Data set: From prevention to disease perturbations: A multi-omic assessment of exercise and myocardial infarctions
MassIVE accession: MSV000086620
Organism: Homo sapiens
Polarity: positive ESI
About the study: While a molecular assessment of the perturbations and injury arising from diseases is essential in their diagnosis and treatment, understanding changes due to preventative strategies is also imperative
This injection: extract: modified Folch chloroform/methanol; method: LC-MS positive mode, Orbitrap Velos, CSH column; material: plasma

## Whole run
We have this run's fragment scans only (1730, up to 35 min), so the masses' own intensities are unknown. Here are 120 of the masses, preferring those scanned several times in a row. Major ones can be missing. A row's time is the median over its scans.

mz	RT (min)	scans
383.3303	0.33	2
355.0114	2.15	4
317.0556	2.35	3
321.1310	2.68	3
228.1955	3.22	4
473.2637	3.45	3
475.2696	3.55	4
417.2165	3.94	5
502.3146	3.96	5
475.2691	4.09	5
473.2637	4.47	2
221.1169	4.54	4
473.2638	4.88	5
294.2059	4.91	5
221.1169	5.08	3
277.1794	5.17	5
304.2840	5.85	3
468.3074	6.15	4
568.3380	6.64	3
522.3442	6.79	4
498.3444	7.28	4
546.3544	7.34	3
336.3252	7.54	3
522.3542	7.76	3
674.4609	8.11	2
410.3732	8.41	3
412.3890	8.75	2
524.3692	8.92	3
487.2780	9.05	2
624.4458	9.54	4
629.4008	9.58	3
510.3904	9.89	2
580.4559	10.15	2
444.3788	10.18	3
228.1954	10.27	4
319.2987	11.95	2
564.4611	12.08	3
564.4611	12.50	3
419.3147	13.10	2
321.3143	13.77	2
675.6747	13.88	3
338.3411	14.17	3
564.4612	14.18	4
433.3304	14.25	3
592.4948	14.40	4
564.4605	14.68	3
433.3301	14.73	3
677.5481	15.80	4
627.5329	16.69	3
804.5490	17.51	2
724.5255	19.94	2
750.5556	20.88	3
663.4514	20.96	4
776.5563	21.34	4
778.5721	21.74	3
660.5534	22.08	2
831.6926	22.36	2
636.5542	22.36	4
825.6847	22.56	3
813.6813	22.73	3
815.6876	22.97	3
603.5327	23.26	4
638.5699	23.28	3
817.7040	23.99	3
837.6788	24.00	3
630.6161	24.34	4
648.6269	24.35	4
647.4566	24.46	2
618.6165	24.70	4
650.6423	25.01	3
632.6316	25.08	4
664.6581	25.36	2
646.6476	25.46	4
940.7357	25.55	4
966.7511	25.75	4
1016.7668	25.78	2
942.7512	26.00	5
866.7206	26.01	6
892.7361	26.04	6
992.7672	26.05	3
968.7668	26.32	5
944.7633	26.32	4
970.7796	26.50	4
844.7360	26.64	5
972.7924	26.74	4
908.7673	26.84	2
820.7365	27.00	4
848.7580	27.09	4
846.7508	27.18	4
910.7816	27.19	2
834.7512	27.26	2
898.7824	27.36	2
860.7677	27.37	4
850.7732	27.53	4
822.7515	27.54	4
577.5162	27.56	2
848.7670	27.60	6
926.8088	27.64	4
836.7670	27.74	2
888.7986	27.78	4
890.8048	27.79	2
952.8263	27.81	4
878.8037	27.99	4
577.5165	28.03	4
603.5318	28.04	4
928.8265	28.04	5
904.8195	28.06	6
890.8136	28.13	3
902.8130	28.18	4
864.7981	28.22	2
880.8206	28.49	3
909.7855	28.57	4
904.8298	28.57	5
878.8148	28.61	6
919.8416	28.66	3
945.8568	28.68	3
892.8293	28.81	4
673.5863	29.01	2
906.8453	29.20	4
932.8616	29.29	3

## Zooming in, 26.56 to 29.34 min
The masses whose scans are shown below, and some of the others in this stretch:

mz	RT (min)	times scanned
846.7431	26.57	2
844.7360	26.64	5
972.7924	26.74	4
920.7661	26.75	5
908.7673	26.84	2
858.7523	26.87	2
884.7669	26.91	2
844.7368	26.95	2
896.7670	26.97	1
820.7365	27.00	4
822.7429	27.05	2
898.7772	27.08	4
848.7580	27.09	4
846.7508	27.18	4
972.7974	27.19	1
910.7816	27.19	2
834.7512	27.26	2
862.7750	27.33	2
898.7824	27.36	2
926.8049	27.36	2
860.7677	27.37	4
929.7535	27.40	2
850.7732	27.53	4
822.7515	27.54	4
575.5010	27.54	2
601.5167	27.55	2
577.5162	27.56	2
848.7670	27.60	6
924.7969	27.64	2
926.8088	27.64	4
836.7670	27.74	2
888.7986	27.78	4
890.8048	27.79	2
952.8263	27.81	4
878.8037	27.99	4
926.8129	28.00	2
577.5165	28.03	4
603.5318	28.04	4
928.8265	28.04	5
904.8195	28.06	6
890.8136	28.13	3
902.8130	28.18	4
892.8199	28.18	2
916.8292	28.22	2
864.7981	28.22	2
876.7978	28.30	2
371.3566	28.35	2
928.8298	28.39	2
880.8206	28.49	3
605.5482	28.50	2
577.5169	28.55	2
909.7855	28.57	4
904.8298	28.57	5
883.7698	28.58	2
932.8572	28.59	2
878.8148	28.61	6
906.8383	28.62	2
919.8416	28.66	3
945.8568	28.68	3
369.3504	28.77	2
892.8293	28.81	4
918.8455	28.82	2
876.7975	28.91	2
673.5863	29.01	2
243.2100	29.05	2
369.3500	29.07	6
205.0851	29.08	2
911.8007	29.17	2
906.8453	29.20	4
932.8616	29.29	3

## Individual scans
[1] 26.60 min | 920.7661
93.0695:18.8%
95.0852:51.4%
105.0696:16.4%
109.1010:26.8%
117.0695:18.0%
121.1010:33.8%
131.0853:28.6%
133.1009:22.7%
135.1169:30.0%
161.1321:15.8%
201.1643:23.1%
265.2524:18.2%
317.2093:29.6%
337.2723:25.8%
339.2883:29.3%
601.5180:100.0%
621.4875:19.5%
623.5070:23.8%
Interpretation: Lipid: TG 56:8 (C59H98O6, [M+NH4]+). Only the total of carbons and double bonds is known.
Annotated peaks:
93.0695: C7H9+
95.0852: C7H11+
105.0696: C8H9+
109.1010: C8H13+
117.0695: C9H9+
121.1010: C9H13+
131.0853: C10H11+
133.1009: C10H13+
135.1169: C10H15+
161.1321: C12H17+
201.1643: C15H21+
265.2524: C18H33O+
337.2723: C21H37O3+
339.2883: C21H39O3+
601.5180: C39H69O4+
621.4875: C41H65O4+

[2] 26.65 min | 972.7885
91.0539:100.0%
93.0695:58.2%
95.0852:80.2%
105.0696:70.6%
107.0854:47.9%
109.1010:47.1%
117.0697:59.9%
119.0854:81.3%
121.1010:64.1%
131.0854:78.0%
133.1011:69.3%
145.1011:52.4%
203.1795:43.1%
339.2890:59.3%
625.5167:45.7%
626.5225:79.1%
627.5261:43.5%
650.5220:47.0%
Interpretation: Ion formula probably C63H104NO6+.

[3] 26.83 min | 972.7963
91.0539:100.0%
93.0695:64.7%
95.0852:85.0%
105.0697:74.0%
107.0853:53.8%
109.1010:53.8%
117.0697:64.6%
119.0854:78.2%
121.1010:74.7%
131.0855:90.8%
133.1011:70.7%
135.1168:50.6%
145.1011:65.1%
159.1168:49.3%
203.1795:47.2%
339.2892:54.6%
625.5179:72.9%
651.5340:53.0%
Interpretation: Lipid: TG 60:10 (C63H102O6, [M+NH4]+). Sum composition; the individual chains are not resolved.
Annotated peaks:
91.0539: C7H7+
93.0695: C7H9+
95.0852: C7H11+
105.0697: C8H9+
107.0853: C8H11+
109.1010: C8H13+
117.0697: C9H9+
119.0854: C9H11+
121.1010: C9H13+
131.0855: C10H11+
133.1011: C10H13+
135.1168: C10H15+
145.1011: C11H13+
159.1168: C12H15+
203.1795: C15H23+
339.2892: C21H39O3+
625.5179: C41H69O4+
651.5340: C43H71O4+

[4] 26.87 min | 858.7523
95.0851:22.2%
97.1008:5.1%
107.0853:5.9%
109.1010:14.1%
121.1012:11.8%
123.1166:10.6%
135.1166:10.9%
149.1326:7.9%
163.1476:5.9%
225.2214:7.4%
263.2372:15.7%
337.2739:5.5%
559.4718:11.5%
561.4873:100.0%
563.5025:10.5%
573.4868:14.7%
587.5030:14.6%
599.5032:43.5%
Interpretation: Level 3: TG 51:4 | C54H96O6 | [M+NH4]+. Only the total of carbons and double bonds is known.
Annotated peaks:
95.0851: C7H11+
97.1008: C7H13+
107.0853: C8H11+
109.1010: C8H13+
121.1012: C9H13+
123.1166: C9H15+
135.1166: C10H15+
149.1326: C11H17+
163.1476: C12H19+
225.2214: C15H29O+
263.2372: C18H31O+
337.2739: C21H37O3+
559.4718: C36H63O4+
561.4873: C36H65O4+
563.5025: C36H67O4+
573.4868: C37H65O4+
587.5030: C38H67O4+
599.5032: C39H67O4+

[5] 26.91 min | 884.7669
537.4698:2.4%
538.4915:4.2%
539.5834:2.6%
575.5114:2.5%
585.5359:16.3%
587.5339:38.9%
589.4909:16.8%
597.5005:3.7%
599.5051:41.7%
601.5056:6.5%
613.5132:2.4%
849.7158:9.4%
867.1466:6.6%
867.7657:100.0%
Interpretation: The ion is C56H102NO6+. Likely class: Glycerolipids.
Annotated peaks:
599.5051: C39H67O4+
867.7657: C56H101NO5+•

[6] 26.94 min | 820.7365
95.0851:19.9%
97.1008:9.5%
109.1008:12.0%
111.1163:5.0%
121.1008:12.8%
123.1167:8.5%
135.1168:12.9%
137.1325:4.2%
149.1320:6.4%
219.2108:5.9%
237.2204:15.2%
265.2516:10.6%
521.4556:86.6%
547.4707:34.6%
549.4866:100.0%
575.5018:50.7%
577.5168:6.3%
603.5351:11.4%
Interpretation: Lipid: TG 48:2 (C51H94O6, [M+NH4]+).
Annotated peaks:
95.0851: C7H11+
97.1008: C7H13+
109.1008: C8H13+
111.1163: C8H15+
121.1008: C9H13+
123.1167: C9H15+
135.1168: C10H15+
137.1325: C10H17+
149.1320: C11H17+
219.2108: C16H27+
237.2204: C16H29O+
265.2516: C18H33O+
521.4556: C33H61O4+
547.4707: C35H63O4+
549.4866: C35H65O4+
575.5018: C37H67O4+
577.5168: C37H69O4+
603.5351: C39H71O4+

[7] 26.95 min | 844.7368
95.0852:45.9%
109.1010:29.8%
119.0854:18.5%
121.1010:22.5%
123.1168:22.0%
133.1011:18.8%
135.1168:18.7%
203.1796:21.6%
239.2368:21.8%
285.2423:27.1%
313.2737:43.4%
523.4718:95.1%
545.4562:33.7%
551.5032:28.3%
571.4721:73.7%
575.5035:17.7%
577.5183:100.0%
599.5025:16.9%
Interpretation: Level 3: TG 50:4 | C53H94O6 | [M+NH4]+. Sum composition; the individual chains are not resolved.
Annotated peaks:
95.0852: C7H11+
109.1010: C8H13+
119.0854: C9H11+
121.1010: C9H13+
123.1168: C9H15+
133.1011: C10H13+
135.1168: C10H15+
203.1796: C15H23+
239.2368: C16H31O+
285.2423: C17H33O3+
313.2737: C19H37O3+
523.4718: C33H63O4+
545.4562: C35H61O4+
551.5032: C35H67O4+
571.4721: C37H63O4+
575.5035: C37H67O4+
577.5183: C37H69O4+
599.5025: C39H67O4+

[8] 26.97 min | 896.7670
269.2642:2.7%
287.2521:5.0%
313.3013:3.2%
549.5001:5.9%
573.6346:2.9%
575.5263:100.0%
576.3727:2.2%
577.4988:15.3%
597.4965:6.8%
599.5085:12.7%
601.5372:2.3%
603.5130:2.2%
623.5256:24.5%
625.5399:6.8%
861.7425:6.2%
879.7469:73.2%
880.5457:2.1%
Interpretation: The ion is C57H102NO6+. Likely class: Glycerolipids.
Annotated peaks:
549.5001: C39H65O+
575.5263: C37H69NO3+•
577.4988: C40H65O2+
623.5256: C38H71O6+
625.5399: C38H73O6+

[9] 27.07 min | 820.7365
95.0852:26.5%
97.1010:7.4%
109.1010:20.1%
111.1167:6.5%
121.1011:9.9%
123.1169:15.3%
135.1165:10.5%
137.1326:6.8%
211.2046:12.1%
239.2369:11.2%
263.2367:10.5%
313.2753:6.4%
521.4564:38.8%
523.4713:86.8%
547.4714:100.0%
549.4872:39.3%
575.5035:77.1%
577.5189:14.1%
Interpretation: [M+NH4]+ of TG 48:2, C51H94O6 (rule-based lipid annotation). Only the total of carbons and double bonds is known.
Annotated peaks:
95.0852: C7H11+
97.1010: C7H13+
109.1010: C8H13+
111.1167: C8H15+
121.1011: C9H13+
123.1169: C9H15+
135.1165: C10H15+
137.1326: C10H17+
211.2046: C14H27O+
239.2369: C16H31O+
263.2367: C18H31O+
521.4564: C33H61O4+
523.4713: C33H63O4+
547.4714: C35H63O4+
549.4872: C35H65O4+
575.5035: C37H67O4+
577.5189: C37H69O4+

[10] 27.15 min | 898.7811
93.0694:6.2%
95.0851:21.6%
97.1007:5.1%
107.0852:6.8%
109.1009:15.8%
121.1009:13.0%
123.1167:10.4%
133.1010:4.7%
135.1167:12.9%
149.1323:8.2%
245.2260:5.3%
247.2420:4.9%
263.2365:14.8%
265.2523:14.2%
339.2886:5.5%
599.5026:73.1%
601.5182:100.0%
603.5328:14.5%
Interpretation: Level 3: TG 54:5 | C57H100O6 | [M+NH4]+. Only the total of carbons and double bonds is known.
Annotated peaks:
93.0694: C7H9+
95.0851: C7H11+
97.1007: C7H13+
107.0852: C8H11+
109.1009: C8H13+
121.1009: C9H13+
123.1167: C9H15+
133.1010: C10H13+
135.1167: C10H15+
149.1323: C11H17+
245.2260: C18H29+
247.2420: C18H31+
263.2365: C18H31O+
265.2523: C18H33O+
339.2886: C21H39O3+
599.5026: C39H67O4+
601.5182: C39H69O4+
603.5328: C39H71O4+

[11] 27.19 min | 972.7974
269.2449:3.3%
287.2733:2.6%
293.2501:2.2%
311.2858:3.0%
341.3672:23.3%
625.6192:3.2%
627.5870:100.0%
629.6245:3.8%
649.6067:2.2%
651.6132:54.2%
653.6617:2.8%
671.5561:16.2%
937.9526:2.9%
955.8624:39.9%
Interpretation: Ion formula probably C63H106NO6+.
Annotated peaks:
627.5870: C46H75+

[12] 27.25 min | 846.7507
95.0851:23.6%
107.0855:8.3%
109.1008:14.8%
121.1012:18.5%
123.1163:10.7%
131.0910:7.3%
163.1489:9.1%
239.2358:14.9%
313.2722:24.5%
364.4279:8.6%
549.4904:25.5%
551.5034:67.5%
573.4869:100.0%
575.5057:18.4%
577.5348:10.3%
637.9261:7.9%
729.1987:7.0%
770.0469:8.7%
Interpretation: Level 3: TG 50:3 | C53H96O6 | [M+NH4]+.
Annotated peaks:
95.0851: C7H11+
107.0855: C8H11+
109.1008: C8H13+
121.1012: C9H13+
123.1163: C9H15+
163.1489: C12H19+
239.2358: C16H31O+
313.2722: C19H37O3+
551.5034: C35H67O4+
573.4869: C37H65O4+

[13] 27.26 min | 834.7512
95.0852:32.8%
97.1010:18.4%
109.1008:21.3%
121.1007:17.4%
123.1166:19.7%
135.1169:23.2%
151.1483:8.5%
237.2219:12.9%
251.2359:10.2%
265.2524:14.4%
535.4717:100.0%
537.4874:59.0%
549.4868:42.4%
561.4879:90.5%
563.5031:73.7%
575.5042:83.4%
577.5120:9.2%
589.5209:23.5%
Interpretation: Lipid: TG 49:2 (C52H96O6, [M+NH4]+). Only the total of carbons and double bonds is known.
Annotated peaks:
95.0852: C7H11+
97.1010: C7H13+
109.1008: C8H13+
121.1007: C9H13+
123.1166: C9H15+
135.1169: C10H15+
151.1483: C11H19+
237.2219: C16H29O+
251.2359: C17H31O+
265.2524: C18H33O+
535.4717: C34H63O4+
537.4874: C34H65O4+
549.4868: C35H65O4+
561.4879: C36H65O4+
563.5031: C36H67O4+
575.5042: C37H67O4+

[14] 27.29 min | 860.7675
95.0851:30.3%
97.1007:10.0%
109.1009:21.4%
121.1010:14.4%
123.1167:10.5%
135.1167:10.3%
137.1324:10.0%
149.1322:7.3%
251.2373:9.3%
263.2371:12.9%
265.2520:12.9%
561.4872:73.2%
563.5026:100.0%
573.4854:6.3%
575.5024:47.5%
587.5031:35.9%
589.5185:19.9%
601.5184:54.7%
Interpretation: triacylglycerol; TG 51:3; C54H98O6; [M+NH4]+. Only the total of carbons and double bonds is known.
Annotated peaks:
95.0851: C7H11+
97.1007: C7H13+
109.1009: C8H13+
121.1010: C9H13+
123.1167: C9H15+
135.1167: C10H15+
137.1324: C10H17+
149.1322: C11H17+
251.2373: C17H31O+
263.2371: C18H31O+
265.2520: C18H33O+
561.4872: C36H65O4+
563.5026: C36H67O4+
573.4854: C37H65O4+
575.5024: C37H67O4+
587.5031: C38H67O4+
589.5185: C38H69O4+
601.5184: C39H69O4+

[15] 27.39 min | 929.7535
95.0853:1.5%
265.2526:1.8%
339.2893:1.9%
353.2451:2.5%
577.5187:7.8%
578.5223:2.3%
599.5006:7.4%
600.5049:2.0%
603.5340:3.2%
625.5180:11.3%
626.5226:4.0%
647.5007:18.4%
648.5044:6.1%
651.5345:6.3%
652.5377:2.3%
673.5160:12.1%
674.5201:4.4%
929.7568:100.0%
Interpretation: Ion formula probably C59H102NaO6+.
Annotated peaks:
95.0853: C7H11+
265.2526: C18H33O+
339.2893: C21H39O3+
353.2451: C22H34NaO2+
577.5187: C37H69O4+
651.5345: C43H71O4+
673.5160: C43H70NaO4+
929.7568: precursor

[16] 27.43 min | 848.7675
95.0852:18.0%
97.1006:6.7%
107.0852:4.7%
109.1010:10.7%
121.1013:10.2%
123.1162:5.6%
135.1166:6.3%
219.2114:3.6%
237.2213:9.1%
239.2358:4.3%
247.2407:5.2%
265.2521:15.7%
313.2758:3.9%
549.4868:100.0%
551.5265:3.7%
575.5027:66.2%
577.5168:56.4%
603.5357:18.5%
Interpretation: Lipid: TG 50:2 (C53H98O6, [M+NH4]+).
Annotated peaks:
95.0852: C7H11+
97.1006: C7H13+
107.0852: C8H11+
109.1010: C8H13+
121.1013: C9H13+
123.1162: C9H15+
135.1166: C10H15+
237.2213: C16H29O+
239.2358: C16H31O+
265.2521: C18H33O+
549.4868: C35H65O4+
575.5027: C37H67O4+
577.5168: C37H69O4+
603.5357: C39H71O4+

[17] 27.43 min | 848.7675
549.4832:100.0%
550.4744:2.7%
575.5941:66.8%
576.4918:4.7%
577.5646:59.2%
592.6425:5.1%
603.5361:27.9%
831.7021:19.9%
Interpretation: Lipid: TG 50:2 (C53H98O6, [M+NH4]+). Sum composition; the individual chains are not resolved.
Annotated peaks:
603.5361: C39H71O4+

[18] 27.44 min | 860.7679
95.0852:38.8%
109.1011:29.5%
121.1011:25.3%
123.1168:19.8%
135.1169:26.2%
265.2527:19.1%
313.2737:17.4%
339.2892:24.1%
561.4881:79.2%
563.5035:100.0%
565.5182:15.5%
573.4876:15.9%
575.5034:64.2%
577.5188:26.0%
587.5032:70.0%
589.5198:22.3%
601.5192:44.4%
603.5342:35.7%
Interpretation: Level 3: TG 51:3 | C54H98O6 | [M+NH4]+.
Annotated peaks:
95.0852: C7H11+
109.1011: C8H13+
121.1011: C9H13+
123.1168: C9H15+
135.1169: C10H15+
265.2527: C18H33O+
313.2737: C19H37O3+
339.2892: C21H39O3+
561.4881: C36H65O4+
563.5035: C36H67O4+
565.5182: C36H69O4+
573.4876: C37H65O4+
575.5034: C37H67O4+
577.5188: C37H69O4+
587.5032: C38H67O4+
589.5198: C38H69O4+
601.5192: C39H69O4+
603.5342: C39H71O4+

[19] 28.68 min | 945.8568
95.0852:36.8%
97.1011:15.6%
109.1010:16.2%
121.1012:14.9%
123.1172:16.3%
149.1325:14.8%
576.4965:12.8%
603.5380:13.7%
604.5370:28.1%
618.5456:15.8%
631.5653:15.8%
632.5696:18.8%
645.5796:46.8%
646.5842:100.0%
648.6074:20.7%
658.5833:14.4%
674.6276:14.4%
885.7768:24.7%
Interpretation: Ion formula probably C59H113N2O6+. Another ion of the same compound would help confirm this.
Annotated peaks:
95.0852: C7H11+
97.1011: C7H13+
109.1010: C8H13+
121.1012: C9H13+
123.1172: C9H15+
149.1325: C11H17+
576.4965: C36H66NO4+
618.5456: C39H72NO4+
631.5653: C41H75O4+
645.5796: C42H77O4+
674.6276: C40H84NO6+
885.7768: C56H103NO6+•

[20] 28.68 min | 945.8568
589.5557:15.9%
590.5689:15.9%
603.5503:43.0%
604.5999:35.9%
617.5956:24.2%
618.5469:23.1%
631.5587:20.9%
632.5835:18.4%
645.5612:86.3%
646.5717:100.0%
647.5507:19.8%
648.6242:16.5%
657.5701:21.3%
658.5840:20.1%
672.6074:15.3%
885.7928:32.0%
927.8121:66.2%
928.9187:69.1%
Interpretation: Ion formula probably C59H113N2O6+. Another ion of the same compound would help confirm this.

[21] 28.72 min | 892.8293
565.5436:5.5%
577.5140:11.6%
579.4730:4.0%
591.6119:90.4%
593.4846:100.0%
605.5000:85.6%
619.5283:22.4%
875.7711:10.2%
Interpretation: The ion is C56H110NO6+. A better scan would help confirm this. Some main peaks are unassigned, so the spectrum may be mixed.

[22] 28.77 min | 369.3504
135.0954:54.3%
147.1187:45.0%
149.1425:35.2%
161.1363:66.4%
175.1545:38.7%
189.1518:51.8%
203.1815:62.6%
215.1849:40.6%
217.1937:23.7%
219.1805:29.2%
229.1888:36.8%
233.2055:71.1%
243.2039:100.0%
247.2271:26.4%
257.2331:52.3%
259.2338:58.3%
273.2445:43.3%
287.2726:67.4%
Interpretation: Ion formula probably C27H45+. A better scan would help confirm this. Some main peaks are unassigned, so the spectrum may be mixed.

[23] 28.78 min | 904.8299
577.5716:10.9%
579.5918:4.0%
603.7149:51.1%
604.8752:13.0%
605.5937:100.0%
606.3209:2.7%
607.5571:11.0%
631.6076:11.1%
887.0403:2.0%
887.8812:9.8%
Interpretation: Ion formula probably C57H110NO6+.

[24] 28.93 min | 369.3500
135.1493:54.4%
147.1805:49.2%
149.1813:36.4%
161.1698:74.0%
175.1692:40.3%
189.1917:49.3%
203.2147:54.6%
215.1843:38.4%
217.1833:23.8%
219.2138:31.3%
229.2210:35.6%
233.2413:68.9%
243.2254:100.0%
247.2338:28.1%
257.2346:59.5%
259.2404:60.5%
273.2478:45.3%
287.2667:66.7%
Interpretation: Ion formula probably C27H45+. A better scan would help confirm this. Some main peaks are unassigned, so the spectrum may be mixed.

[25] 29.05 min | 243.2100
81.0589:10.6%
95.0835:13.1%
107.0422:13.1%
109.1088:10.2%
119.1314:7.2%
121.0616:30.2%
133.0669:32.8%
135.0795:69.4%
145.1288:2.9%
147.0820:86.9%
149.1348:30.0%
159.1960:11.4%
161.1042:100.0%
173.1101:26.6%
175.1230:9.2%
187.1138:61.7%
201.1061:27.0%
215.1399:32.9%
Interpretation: The ion is C18H27+. A better scan would help confirm this. Some main peaks are unassigned, so the spectrum may be mixed.

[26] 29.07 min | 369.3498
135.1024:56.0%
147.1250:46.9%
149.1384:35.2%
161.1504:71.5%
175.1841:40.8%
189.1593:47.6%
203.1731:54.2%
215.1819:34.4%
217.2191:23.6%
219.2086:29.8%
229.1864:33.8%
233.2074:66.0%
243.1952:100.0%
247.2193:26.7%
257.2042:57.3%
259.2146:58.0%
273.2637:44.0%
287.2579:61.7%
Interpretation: Ion formula probably C27H45+. A better scan would help confirm this. Some main peaks are unassigned, so the spectrum may be mixed.

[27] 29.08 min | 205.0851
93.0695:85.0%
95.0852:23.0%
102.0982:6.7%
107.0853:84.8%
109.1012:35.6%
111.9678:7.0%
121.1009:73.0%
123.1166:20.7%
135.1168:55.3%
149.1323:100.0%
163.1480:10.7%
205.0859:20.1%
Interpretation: The ion is C12H13O3+.

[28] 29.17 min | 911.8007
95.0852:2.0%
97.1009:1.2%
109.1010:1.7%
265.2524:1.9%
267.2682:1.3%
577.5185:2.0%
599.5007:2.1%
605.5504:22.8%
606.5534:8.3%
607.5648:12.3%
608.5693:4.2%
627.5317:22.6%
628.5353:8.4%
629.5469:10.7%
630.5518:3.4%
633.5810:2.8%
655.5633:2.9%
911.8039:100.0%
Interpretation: Ion C57H108NaO6+, likely [M+Na]+ of C57H108O6; structure open. Likely class: Glycerolipids.
Annotated peaks:
95.0852: C7H11+
97.1009: C7H13+
109.1010: C8H13+
265.2524: C18H33O+
267.2682: C18H35O+
577.5185: C37H69O4+
599.5007: C37H68NaO4+
605.5504: C39H73O4+
627.5317: C39H72NaO4+
629.5469: C39H74NaO4+
655.5633: C41H76NaO4+
911.8039: precursor

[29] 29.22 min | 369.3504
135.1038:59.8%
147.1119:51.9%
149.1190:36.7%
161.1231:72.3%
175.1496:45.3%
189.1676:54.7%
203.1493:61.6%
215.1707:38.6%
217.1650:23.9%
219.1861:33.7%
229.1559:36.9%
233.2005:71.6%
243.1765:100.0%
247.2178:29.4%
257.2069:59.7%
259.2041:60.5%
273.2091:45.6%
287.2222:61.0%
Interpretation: Ion formula probably C27H45+. A better scan would help confirm this. Some main peaks are unassigned, so the spectrum may be mixed.

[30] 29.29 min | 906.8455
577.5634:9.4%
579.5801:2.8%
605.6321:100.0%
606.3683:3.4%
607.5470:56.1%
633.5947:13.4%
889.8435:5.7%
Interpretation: Appears at about the same time as scan 28, and the two masses fit one molecule, C57H108O6, as [M+Na]+ there and [M+NH4]+ here. So this ion is probably C57H112NO6+.

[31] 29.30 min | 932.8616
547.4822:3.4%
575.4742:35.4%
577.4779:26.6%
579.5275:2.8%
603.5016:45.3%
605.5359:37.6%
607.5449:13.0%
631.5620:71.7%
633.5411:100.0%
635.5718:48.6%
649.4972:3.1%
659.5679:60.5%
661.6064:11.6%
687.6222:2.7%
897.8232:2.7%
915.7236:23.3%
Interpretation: Ion formula probably C59H114NO6+.

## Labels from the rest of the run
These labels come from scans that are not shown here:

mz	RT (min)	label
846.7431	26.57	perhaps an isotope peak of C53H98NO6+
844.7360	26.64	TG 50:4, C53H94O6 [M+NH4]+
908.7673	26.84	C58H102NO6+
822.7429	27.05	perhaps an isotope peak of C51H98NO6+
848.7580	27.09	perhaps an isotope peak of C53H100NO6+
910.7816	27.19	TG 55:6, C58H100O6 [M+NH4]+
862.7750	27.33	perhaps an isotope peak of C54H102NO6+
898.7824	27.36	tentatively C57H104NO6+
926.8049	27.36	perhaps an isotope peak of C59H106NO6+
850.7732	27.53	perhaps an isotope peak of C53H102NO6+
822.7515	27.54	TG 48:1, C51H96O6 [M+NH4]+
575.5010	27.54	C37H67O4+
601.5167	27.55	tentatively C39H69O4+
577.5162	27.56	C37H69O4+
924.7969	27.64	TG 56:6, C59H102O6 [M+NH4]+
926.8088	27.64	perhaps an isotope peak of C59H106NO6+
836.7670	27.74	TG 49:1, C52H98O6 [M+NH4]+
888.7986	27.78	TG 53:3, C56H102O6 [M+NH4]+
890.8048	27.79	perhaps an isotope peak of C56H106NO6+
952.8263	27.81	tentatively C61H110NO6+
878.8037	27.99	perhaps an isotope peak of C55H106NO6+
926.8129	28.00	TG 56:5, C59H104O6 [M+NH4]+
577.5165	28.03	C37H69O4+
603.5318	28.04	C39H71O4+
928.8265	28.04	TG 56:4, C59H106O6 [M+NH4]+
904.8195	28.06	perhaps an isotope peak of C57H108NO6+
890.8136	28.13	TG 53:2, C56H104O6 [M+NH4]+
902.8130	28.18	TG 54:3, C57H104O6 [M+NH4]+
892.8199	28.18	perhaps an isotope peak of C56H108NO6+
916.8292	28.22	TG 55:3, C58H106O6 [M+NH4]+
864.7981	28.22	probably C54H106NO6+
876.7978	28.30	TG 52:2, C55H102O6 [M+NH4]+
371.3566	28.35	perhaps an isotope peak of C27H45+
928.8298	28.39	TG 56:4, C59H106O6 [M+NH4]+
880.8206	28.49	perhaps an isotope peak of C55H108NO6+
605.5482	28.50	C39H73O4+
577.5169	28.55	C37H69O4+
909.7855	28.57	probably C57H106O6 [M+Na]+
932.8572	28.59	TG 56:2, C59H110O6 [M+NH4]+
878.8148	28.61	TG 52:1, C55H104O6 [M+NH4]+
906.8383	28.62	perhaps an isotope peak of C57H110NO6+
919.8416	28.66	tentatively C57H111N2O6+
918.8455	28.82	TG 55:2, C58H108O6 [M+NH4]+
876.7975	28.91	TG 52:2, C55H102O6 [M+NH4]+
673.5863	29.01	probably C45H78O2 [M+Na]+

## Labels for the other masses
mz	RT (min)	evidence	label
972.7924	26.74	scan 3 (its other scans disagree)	TG 60:10, C63H102O6 [M+NH4]+
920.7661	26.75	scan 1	TG 56:8, C59H98O6 [M+NH4]+
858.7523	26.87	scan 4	TG 51:4, C54H96O6 [M+NH4]+
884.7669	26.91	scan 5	C56H102NO6+
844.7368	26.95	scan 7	TG 50:4, C53H94O6 [M+NH4]+
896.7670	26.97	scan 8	C57H102NO6+
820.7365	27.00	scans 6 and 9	TG 48:2, C51H94O6 [M+NH4]+
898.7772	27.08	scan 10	TG 54:5, C57H100O6 [M+NH4]+
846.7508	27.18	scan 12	TG 50:3, C53H96O6 [M+NH4]+
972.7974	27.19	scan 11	tentatively C63H106NO6+
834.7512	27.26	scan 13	TG 49:2, C52H96O6 [M+NH4]+
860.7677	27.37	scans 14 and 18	TG 51:3, C54H98O6 [M+NH4]+
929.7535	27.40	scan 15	tentatively C59H102NaO6+
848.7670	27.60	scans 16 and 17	TG 50:2, C53H98O6 [M+NH4]+
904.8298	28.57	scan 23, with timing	probably [M+NH4]+ of the molecule that gives 909.7855 (C57H106O6)
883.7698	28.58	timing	probably [M+Na]+ of the molecule that gives 878.8148 (TG 52:1)
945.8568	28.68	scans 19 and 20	tentatively C59H113N2O6+
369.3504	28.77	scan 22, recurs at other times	tentatively C27H45+ (the spectrum may be mixed) (perhaps background, or a peak's tail)
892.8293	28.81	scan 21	probably C56H110NO6+ (the spectrum may be mixed)
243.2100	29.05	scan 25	probably C18H27+ (the spectrum may be mixed)
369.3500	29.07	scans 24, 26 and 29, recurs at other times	tentatively C27H45+ (the spectrum may be mixed) (perhaps background, or a peak's tail)
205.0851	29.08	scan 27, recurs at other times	probably C12H13O3+ (perhaps background, or a peak's tail)
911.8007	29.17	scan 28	probably C57H108O6 [M+Na]+
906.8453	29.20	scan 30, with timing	probably [M+NH4]+ of the molecule that gives 911.8007 (C57H108O6)
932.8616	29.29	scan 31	tentatively C59H114NO6+

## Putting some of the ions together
- At 28.57 min, 2 masses probably come from one molecule, C57H106O6: 909.7855 [M+Na]+ and 904.8298 [M+NH4]+.
- At 28.61 min, 2 masses probably come from one molecule, TG 52:1 (C55H104O6): 878.8148 [M+NH4]+ and 883.7698 [M+Na]+.
- At 29.17 min, 2 masses probably come from one molecule, C57H108O6: 911.8007 [M+Na]+ and 906.8453 [M+NH4]+.